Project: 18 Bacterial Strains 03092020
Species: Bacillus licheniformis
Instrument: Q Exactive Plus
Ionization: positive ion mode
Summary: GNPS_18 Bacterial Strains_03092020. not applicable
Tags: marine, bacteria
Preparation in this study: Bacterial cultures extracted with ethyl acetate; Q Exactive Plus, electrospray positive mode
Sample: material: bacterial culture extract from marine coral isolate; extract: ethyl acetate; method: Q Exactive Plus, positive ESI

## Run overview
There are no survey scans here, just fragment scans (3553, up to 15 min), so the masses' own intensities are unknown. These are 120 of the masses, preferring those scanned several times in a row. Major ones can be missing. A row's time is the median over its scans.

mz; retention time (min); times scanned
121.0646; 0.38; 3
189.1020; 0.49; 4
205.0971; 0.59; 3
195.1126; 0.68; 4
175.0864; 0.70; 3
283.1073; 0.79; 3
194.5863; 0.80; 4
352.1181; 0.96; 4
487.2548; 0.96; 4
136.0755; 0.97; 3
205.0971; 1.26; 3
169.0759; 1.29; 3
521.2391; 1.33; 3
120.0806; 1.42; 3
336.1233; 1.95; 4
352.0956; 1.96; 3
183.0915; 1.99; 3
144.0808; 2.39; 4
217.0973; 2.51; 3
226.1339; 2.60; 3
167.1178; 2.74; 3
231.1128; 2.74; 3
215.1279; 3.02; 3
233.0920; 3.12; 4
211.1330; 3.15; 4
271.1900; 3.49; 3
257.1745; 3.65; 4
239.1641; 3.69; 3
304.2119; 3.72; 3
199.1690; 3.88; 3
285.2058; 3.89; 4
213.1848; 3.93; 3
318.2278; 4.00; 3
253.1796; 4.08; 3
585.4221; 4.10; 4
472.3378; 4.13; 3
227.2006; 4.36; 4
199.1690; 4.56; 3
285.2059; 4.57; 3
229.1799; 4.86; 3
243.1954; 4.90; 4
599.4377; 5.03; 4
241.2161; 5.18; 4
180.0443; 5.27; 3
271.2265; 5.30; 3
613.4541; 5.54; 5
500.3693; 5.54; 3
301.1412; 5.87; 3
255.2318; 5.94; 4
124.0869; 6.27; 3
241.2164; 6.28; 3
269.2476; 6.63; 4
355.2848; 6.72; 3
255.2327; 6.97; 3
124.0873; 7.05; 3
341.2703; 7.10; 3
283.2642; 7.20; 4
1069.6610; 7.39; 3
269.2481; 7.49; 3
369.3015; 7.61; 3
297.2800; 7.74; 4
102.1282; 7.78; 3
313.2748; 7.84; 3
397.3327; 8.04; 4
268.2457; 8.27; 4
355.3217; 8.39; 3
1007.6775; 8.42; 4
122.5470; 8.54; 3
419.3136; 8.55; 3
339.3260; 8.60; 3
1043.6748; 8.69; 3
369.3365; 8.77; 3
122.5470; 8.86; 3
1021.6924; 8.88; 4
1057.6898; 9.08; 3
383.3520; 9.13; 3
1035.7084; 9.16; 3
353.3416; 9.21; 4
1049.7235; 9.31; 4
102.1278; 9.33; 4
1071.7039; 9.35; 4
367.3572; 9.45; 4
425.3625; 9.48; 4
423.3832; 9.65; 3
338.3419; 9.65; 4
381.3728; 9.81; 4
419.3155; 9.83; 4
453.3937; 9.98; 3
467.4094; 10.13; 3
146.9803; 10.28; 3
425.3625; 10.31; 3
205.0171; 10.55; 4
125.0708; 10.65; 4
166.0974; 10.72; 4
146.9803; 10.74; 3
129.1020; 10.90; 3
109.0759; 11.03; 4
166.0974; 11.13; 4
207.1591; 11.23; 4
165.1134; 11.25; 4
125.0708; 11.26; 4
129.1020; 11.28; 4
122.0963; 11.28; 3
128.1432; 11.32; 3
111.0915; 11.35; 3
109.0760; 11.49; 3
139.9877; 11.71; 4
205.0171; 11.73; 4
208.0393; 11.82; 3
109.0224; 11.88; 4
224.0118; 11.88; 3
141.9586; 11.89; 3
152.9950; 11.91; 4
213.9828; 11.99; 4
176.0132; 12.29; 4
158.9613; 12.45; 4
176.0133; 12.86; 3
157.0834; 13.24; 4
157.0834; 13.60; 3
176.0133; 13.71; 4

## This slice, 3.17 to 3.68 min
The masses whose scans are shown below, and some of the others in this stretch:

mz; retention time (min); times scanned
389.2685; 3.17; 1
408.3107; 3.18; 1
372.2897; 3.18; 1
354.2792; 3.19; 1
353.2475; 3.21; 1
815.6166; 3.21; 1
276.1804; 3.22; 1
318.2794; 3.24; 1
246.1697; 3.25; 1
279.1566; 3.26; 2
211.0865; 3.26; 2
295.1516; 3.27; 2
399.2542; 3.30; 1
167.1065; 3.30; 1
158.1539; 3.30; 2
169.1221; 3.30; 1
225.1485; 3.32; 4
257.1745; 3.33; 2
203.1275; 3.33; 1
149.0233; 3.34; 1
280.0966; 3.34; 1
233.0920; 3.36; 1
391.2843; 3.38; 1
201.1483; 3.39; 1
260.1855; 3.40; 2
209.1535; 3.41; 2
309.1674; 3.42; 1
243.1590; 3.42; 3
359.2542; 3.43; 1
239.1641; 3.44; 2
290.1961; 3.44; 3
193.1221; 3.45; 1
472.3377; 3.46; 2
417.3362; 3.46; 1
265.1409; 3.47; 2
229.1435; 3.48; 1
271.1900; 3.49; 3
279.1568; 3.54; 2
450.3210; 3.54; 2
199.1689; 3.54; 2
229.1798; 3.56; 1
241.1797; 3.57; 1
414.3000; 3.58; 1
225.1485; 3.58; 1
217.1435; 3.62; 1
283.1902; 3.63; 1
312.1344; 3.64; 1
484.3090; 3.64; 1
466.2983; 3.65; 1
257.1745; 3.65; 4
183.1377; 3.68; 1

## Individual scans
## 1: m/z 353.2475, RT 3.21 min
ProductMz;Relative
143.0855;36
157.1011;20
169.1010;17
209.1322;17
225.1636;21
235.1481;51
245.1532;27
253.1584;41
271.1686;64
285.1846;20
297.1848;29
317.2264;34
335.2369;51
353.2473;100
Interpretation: The ion is C24H33O2+. Estimated probability 0.99. Class: Steroids and steroid derivatives.

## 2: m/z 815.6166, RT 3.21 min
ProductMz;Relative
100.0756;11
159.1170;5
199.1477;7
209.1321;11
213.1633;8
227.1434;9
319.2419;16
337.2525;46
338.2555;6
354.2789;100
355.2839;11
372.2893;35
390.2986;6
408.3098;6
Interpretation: Tentative composition C48H83N2O8+. Estimated probability 0.87. Class: Steroids and steroid derivatives.

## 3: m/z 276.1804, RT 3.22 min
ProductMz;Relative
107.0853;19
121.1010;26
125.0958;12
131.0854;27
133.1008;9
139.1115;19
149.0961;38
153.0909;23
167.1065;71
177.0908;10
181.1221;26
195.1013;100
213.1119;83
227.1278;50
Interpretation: Ion C13H26NO5+, likely [M+NH4]+ of C13H22O5; structure open. Estimated probability 0.97.
Chance of each structure for C13H22O5 [M+NH4]+: dimethyl 4-oxoundecanedioate, COC(=O)CCCCCCC(=O)CCC(=O)OC 0.43; dimethyl 6-oxoundecanedioate, COC(=O)CCCCC(=O)CCCCC(=O)OC 0.09; dimethyl 5-oxoundecanedioate, COC(=O)CCCCCC(=O)CCCC(=O)OC 0.06; dimethyl 2-(4-oxobutyl)heptanedioate, COC(=O)CCCCC(CCCC=O)C(=O)OC 0.06; other 0.36

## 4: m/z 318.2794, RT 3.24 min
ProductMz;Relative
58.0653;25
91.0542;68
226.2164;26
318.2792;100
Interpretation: The ion is C21H36NO+. Estimated probability 1.00. Class: Benzene and substituted derivatives.

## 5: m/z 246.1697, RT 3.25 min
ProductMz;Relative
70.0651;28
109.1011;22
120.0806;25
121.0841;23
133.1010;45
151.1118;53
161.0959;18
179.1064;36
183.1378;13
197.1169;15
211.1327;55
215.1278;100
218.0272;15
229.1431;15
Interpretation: The ion is C12H24NO4+. Estimated probability 1.00.

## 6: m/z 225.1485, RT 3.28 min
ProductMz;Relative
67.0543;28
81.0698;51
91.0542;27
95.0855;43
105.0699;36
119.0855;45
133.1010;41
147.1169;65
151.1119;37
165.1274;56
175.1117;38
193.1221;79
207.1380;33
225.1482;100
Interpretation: The ion is C13H21O3+. Estimated probability 1.00.

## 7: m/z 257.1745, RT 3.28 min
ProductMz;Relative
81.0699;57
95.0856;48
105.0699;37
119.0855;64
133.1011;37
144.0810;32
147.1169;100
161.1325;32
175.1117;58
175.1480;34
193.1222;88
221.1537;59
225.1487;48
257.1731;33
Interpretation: Ion C14H25O4+, likely [M+H]+ of C14H24O4; structure open. Estimated probability 0.87.

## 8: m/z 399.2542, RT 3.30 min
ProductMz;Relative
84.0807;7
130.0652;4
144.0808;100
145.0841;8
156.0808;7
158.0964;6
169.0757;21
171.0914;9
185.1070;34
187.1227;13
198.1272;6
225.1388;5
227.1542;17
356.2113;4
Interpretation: Ion C26H31N4+, likely [M+H]+ of C26H30N4; structure open. Estimated probability 0.80.

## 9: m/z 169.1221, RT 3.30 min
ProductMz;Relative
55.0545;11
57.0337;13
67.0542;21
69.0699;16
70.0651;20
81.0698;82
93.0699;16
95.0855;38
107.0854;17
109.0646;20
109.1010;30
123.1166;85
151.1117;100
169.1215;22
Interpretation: Level 4: C10H17O2+.

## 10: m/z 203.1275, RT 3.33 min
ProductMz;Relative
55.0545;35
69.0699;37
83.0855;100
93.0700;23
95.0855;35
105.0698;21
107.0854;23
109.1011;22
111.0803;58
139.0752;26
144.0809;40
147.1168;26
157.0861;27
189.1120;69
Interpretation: Neutral losses: C2H6O to 157.0861. Tentative composition C10H19O4+. This spectrum alone may not be enough to confirm it. Estimated probability 0.59.
Chance of each structure for C10H18O4 [M+H]+: 8-ethoxy-8-oxooctanoic acid, CCOC(=O)CCCCCCC(=O)O 0.10; Dimethyl suberate, COC(=O)CCCCCCC(=O)OC 0.07; Sebacic acid, O=C(O)CCCCCCCCC(=O)O 0.05; COC(=O)CCCCCCCC(=O)O 0.04; other 0.74

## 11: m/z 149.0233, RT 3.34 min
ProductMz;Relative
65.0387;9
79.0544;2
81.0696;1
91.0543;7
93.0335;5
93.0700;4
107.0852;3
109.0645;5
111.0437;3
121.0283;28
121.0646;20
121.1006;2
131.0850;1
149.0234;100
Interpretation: Neutral losses: CO to 121.0283. The ion is C8H5O3+.

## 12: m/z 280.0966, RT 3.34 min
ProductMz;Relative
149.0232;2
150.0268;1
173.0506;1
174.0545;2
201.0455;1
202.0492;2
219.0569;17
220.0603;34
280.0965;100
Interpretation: Reads as calcium adduct ion (CaC11H18N3O3+). Estimated probability 0.67.

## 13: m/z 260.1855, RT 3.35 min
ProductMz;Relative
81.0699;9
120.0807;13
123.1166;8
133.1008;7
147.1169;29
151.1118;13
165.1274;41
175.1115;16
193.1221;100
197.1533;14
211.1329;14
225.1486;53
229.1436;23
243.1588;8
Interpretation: The ion is C13H26NO4+. Estimated probability 1.00.

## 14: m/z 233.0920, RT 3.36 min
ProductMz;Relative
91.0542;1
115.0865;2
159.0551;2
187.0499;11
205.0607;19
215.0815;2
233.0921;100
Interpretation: nalidixic acid, CCn1cc(C(=O)O)c(=O)c2ccc(C)nc21; C12H12N2O3, [M+H]+. No standard was run. Estimated probability 0.93. Class: Diazanaphthalenes.
Chance of each structure for C12H12N2O3 [M+H]+: nalidixic acid, CCn1cc(C(=O)O)c(=O)c2ccc(C)nc21 0.93; other 0.07

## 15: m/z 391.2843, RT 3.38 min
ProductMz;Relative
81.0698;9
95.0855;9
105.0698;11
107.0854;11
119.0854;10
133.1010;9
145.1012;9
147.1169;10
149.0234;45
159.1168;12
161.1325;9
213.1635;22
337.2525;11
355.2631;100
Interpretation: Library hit: cholic acid; C24H40O5; [M+H-H2O]+; CC(CCC(=O)O)C1CCC2C3C(O)CC4CC(O)CCC4(C)C3CC(O)C12C. A positional isomer or stereoisomer could give the same spectrum. Class: Lipids and lipid-like molecules > Steroids and steroid derivatives.

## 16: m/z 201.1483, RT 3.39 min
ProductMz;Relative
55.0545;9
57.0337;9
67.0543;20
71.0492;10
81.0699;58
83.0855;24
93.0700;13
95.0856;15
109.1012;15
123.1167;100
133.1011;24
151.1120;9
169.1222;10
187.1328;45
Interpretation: The ion is C11H21O3+. Estimated probability 1.00. Class: Fatty Acyls.

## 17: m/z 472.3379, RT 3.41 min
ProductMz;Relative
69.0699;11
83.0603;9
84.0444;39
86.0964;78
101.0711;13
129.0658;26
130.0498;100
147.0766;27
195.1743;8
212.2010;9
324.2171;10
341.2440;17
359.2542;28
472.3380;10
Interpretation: Ion C24H46N3O6+, likely [M+H]+ of C24H45N3O6; structure open. Estimated probability 0.99.

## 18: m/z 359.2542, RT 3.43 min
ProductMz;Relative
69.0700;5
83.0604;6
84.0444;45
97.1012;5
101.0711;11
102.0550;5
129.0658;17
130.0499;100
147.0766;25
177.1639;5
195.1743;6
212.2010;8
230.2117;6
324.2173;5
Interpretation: The ion is C18H35N2O5+. Estimated probability 0.99. Class: Carboxylic acids and derivatives.

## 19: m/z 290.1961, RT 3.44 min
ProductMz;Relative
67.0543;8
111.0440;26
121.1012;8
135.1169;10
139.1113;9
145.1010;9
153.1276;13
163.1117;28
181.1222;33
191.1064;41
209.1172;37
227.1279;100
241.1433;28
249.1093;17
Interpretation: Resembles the [M+NH4]+ spectrum of 4-Oxododecanedioic acid (O=C(O)CCCCCCCC(=O)CCC(=O)O, m/z 262.1649); the precursor differs by +C2H4. So [M+NH4]+ of C14H24O5. The scaffold is a hypothesis.

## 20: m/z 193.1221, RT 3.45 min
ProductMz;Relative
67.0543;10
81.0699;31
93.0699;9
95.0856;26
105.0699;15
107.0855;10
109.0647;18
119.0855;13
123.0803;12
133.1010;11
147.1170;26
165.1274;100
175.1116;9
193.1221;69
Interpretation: The ion is C12H17O2+. Estimated probability 1.00.

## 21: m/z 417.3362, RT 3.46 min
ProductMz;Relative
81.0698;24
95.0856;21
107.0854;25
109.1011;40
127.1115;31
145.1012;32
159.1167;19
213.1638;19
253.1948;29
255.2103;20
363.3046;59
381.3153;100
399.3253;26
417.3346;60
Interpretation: The ion is C27H45O3+. Estimated probability 1.00. Class: Steroids and steroid derivatives.

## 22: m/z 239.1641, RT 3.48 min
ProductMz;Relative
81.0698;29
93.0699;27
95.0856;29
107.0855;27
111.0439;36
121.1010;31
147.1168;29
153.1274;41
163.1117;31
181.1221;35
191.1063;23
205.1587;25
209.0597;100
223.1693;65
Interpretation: The ion is C14H23O3+. Estimated probability 0.96.

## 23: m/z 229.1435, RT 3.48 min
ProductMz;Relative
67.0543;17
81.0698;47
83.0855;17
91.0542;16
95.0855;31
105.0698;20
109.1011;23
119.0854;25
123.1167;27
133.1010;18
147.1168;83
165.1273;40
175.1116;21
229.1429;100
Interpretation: FA 12:2;O2, C12H20O4, [M+H]+ (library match). The places of the oxygens and of any double bond are not determined. Belongs to fatty acid.

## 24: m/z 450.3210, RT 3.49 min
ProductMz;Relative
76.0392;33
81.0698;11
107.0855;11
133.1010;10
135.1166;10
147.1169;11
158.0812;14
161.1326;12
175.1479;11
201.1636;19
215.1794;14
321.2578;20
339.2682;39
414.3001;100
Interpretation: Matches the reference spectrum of Glycoursodeoxycholic acid. Formula C26H43NO5, ion [M+H]+, structure CC(CCC(=O)NCC(=O)O)C1CCC2C3C(O)CC4CC(O)CCC4(C)C3CCC12C. Alternative with the same formula: glycodeoxycholic acid (CC(CCC(=O)NCC(=O)O)C1CCC2C3CCC4CC(O)CCC4(C)C3CC(O)C12C). Compound class: Lipids and lipid-like molecules > Steroids and steroid derivatives.

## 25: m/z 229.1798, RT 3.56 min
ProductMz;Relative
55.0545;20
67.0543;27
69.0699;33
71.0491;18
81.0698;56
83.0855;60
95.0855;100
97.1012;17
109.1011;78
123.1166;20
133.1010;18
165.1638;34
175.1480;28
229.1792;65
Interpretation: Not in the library, but it fragments like FA 18:2;O offset by -68.0626 = -C5H8. Formula C13H24O3, [M+H]+. The link is tentative.

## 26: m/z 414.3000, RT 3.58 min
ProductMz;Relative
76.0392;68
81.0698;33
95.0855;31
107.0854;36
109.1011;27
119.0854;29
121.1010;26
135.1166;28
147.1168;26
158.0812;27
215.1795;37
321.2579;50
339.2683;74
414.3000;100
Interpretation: Comes out with scan 24, and the two masses fit one molecule, C26H43NO5, as [M+H]+ there and [M+H-2H2O]+ here. So this ion is probably C26H40NO3+.

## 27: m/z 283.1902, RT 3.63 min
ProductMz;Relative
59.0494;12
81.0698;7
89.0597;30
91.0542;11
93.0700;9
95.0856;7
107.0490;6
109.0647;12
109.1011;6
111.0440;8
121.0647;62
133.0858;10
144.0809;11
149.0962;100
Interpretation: Ion C16H27O4+, likely [M+H]+ of C16H26O4; structure open. Estimated probability 0.95.

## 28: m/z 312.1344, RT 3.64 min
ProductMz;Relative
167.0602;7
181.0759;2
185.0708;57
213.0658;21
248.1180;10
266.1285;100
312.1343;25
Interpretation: Ion C17H18N3O3+, likely [M+H]+ of C17H17N3O3; structure open. Estimated probability 1.00.
Chance of each structure for C17H17N3O3 [M+H]+: CC(C)C(NC(=O)c1cc2c(cn1)[nH]c1ccccc12)C(=O)O 0.31; CC(C)C(NC(=O)c1nccc2c1[nH]c1ccccc12)C(=O)O (in silico) 0.09; other 0.60

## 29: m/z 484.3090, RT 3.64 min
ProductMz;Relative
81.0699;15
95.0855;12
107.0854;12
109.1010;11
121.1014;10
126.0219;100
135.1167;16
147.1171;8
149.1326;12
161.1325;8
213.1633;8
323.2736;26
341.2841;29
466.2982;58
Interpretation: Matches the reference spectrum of Taurolithocholic acid. Formula C26H45NO5S, ion [M+H]+, structure CC(CCC(=O)NCCS(=O)(=O)O)C1CCC2C3CCC4CC(O)CCC4(C)C3CCC12C. Compound class: Lipids and lipid-like molecules / Steroids and steroid derivatives.

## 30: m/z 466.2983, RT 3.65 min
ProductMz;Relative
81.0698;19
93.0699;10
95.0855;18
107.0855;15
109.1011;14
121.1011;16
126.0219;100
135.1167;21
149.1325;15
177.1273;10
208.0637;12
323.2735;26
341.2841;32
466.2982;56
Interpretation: Appears at about the same time as scan 29, and the two masses fit one molecule, C26H45NO5S, as [M+H]+ there and [M+H-H2O]+ here. So this ion is probably C26H44NO4S+.

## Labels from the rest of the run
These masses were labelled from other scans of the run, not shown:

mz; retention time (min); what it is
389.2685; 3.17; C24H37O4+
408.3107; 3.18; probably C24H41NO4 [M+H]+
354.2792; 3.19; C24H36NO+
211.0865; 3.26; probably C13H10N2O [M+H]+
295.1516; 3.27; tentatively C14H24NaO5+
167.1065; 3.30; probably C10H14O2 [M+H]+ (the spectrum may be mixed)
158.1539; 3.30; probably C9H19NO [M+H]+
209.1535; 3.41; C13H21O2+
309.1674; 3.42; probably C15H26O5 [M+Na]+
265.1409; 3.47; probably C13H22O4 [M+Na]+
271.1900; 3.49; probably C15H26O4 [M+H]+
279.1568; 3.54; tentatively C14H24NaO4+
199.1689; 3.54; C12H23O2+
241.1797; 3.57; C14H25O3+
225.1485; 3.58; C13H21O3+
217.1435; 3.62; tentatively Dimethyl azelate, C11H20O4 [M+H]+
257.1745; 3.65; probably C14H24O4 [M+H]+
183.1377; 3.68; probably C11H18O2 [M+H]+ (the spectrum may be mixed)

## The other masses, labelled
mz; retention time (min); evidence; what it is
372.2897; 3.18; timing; probably [M+H-2H2O]+ of the molecule that gives 408.3107 (C24H41NO4)
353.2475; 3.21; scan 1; C24H33O2+
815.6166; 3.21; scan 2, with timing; probably [2M+H]+ of the molecule that gives 408.3107 (C24H41NO4)
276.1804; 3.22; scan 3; probably C13H22O5 [M+NH4]+
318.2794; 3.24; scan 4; C21H36NO+
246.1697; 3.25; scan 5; C12H24NO4+
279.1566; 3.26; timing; probably [M+Na]+ of the molecule that gives 257.1745 (C14H24O4)
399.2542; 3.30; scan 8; probably C26H30N4 [M+H]+
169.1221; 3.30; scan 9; C10H17O2+
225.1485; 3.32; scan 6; C13H21O3+
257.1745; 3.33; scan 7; probably C14H24O4 [M+H]+
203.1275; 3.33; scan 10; tentatively C10H19O4+
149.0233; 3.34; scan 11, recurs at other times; probably C8H5O3+ (perhaps background, or a peak's tail)
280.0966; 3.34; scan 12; probably a calcium adduct ion
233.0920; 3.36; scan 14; nalidixic acid, C12H12N2O3 [M+H]+
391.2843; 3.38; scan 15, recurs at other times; putatively cholic acid, C24H40O5 [M+H-H2O]+ (perhaps background, or a peak's tail)
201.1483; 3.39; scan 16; C11H21O3+
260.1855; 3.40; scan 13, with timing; probably [M+NH4]+ of the molecule that gives 265.1409 (C13H22O4)
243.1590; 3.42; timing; probably [M+H]+ of the molecule that gives 265.1409 (C13H22O4)
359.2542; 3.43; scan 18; C18H35N2O5+
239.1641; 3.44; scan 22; C14H23O3+
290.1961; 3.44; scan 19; probably C14H24O5 [M+NH4]+
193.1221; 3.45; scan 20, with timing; probably [M+H-2H2O]+ of the molecule that gives 229.1435 (putatively FA 12:2;O2)
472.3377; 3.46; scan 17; probably C24H45N3O6 [M+H]+
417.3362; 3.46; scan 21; C27H45O3+
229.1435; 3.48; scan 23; putatively FA 12:2;O2, C12H20O4 [M+H]+
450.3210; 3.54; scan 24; putatively Glycoursodeoxycholic acid or an isomer, C26H43NO5 [M+H]+
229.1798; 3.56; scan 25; probably C13H24O3 [M+H]+
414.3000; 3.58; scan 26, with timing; probably [M+H-2H2O]+ of the molecule that gives 450.3210 (putatively Glycoursodeoxycholic acid or an isomer)
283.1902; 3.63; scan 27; probably C16H26O4 [M+H]+
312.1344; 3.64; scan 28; probably C17H17N3O3 [M+H]+
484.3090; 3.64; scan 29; putatively Taurolithocholic acid, C26H45NO5S [M+H]+
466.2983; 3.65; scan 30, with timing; probably [M+H-H2O]+ of the molecule that gives 484.3090 (putatively Taurolithocholic acid)

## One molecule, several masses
- At 3.18 min, 3 masses probably come from one molecule, C24H41NO4: 408.3107 [M+H]+, 372.2897 [M+H-2H2O]+ and 815.6166 [2M+H]+.
- At 3.33 min, 2 masses probably come from one molecule, C14H24O4: 257.1745 [M+H]+ and 279.1566 [M+Na]+.
- At 3.47 min, 3 masses probably come from one molecule, C13H22O4: 265.1409 [M+Na]+, 243.1590 [M+H]+ and 260.1855 [M+NH4]+.
- At 3.48 min, 2 masses probably come from one molecule, putatively FA 12:2;O2 (C12H20O4): 229.1435 [M+H]+ and 193.1221 [M+H-2H2O]+.
- At 3.54 min, 2 masses probably come from one molecule, putatively Glycoursodeoxycholic acid or an isomer (C26H43NO5): 450.3210 [M+H]+ and 414.3000 [M+H-2H2O]+.
- At 3.64 min, 2 masses probably come from one molecule, putatively Taurolithocholic acid (C26H45NO5S): 484.3090 [M+H]+ and 466.2983 [M+H-H2O]+.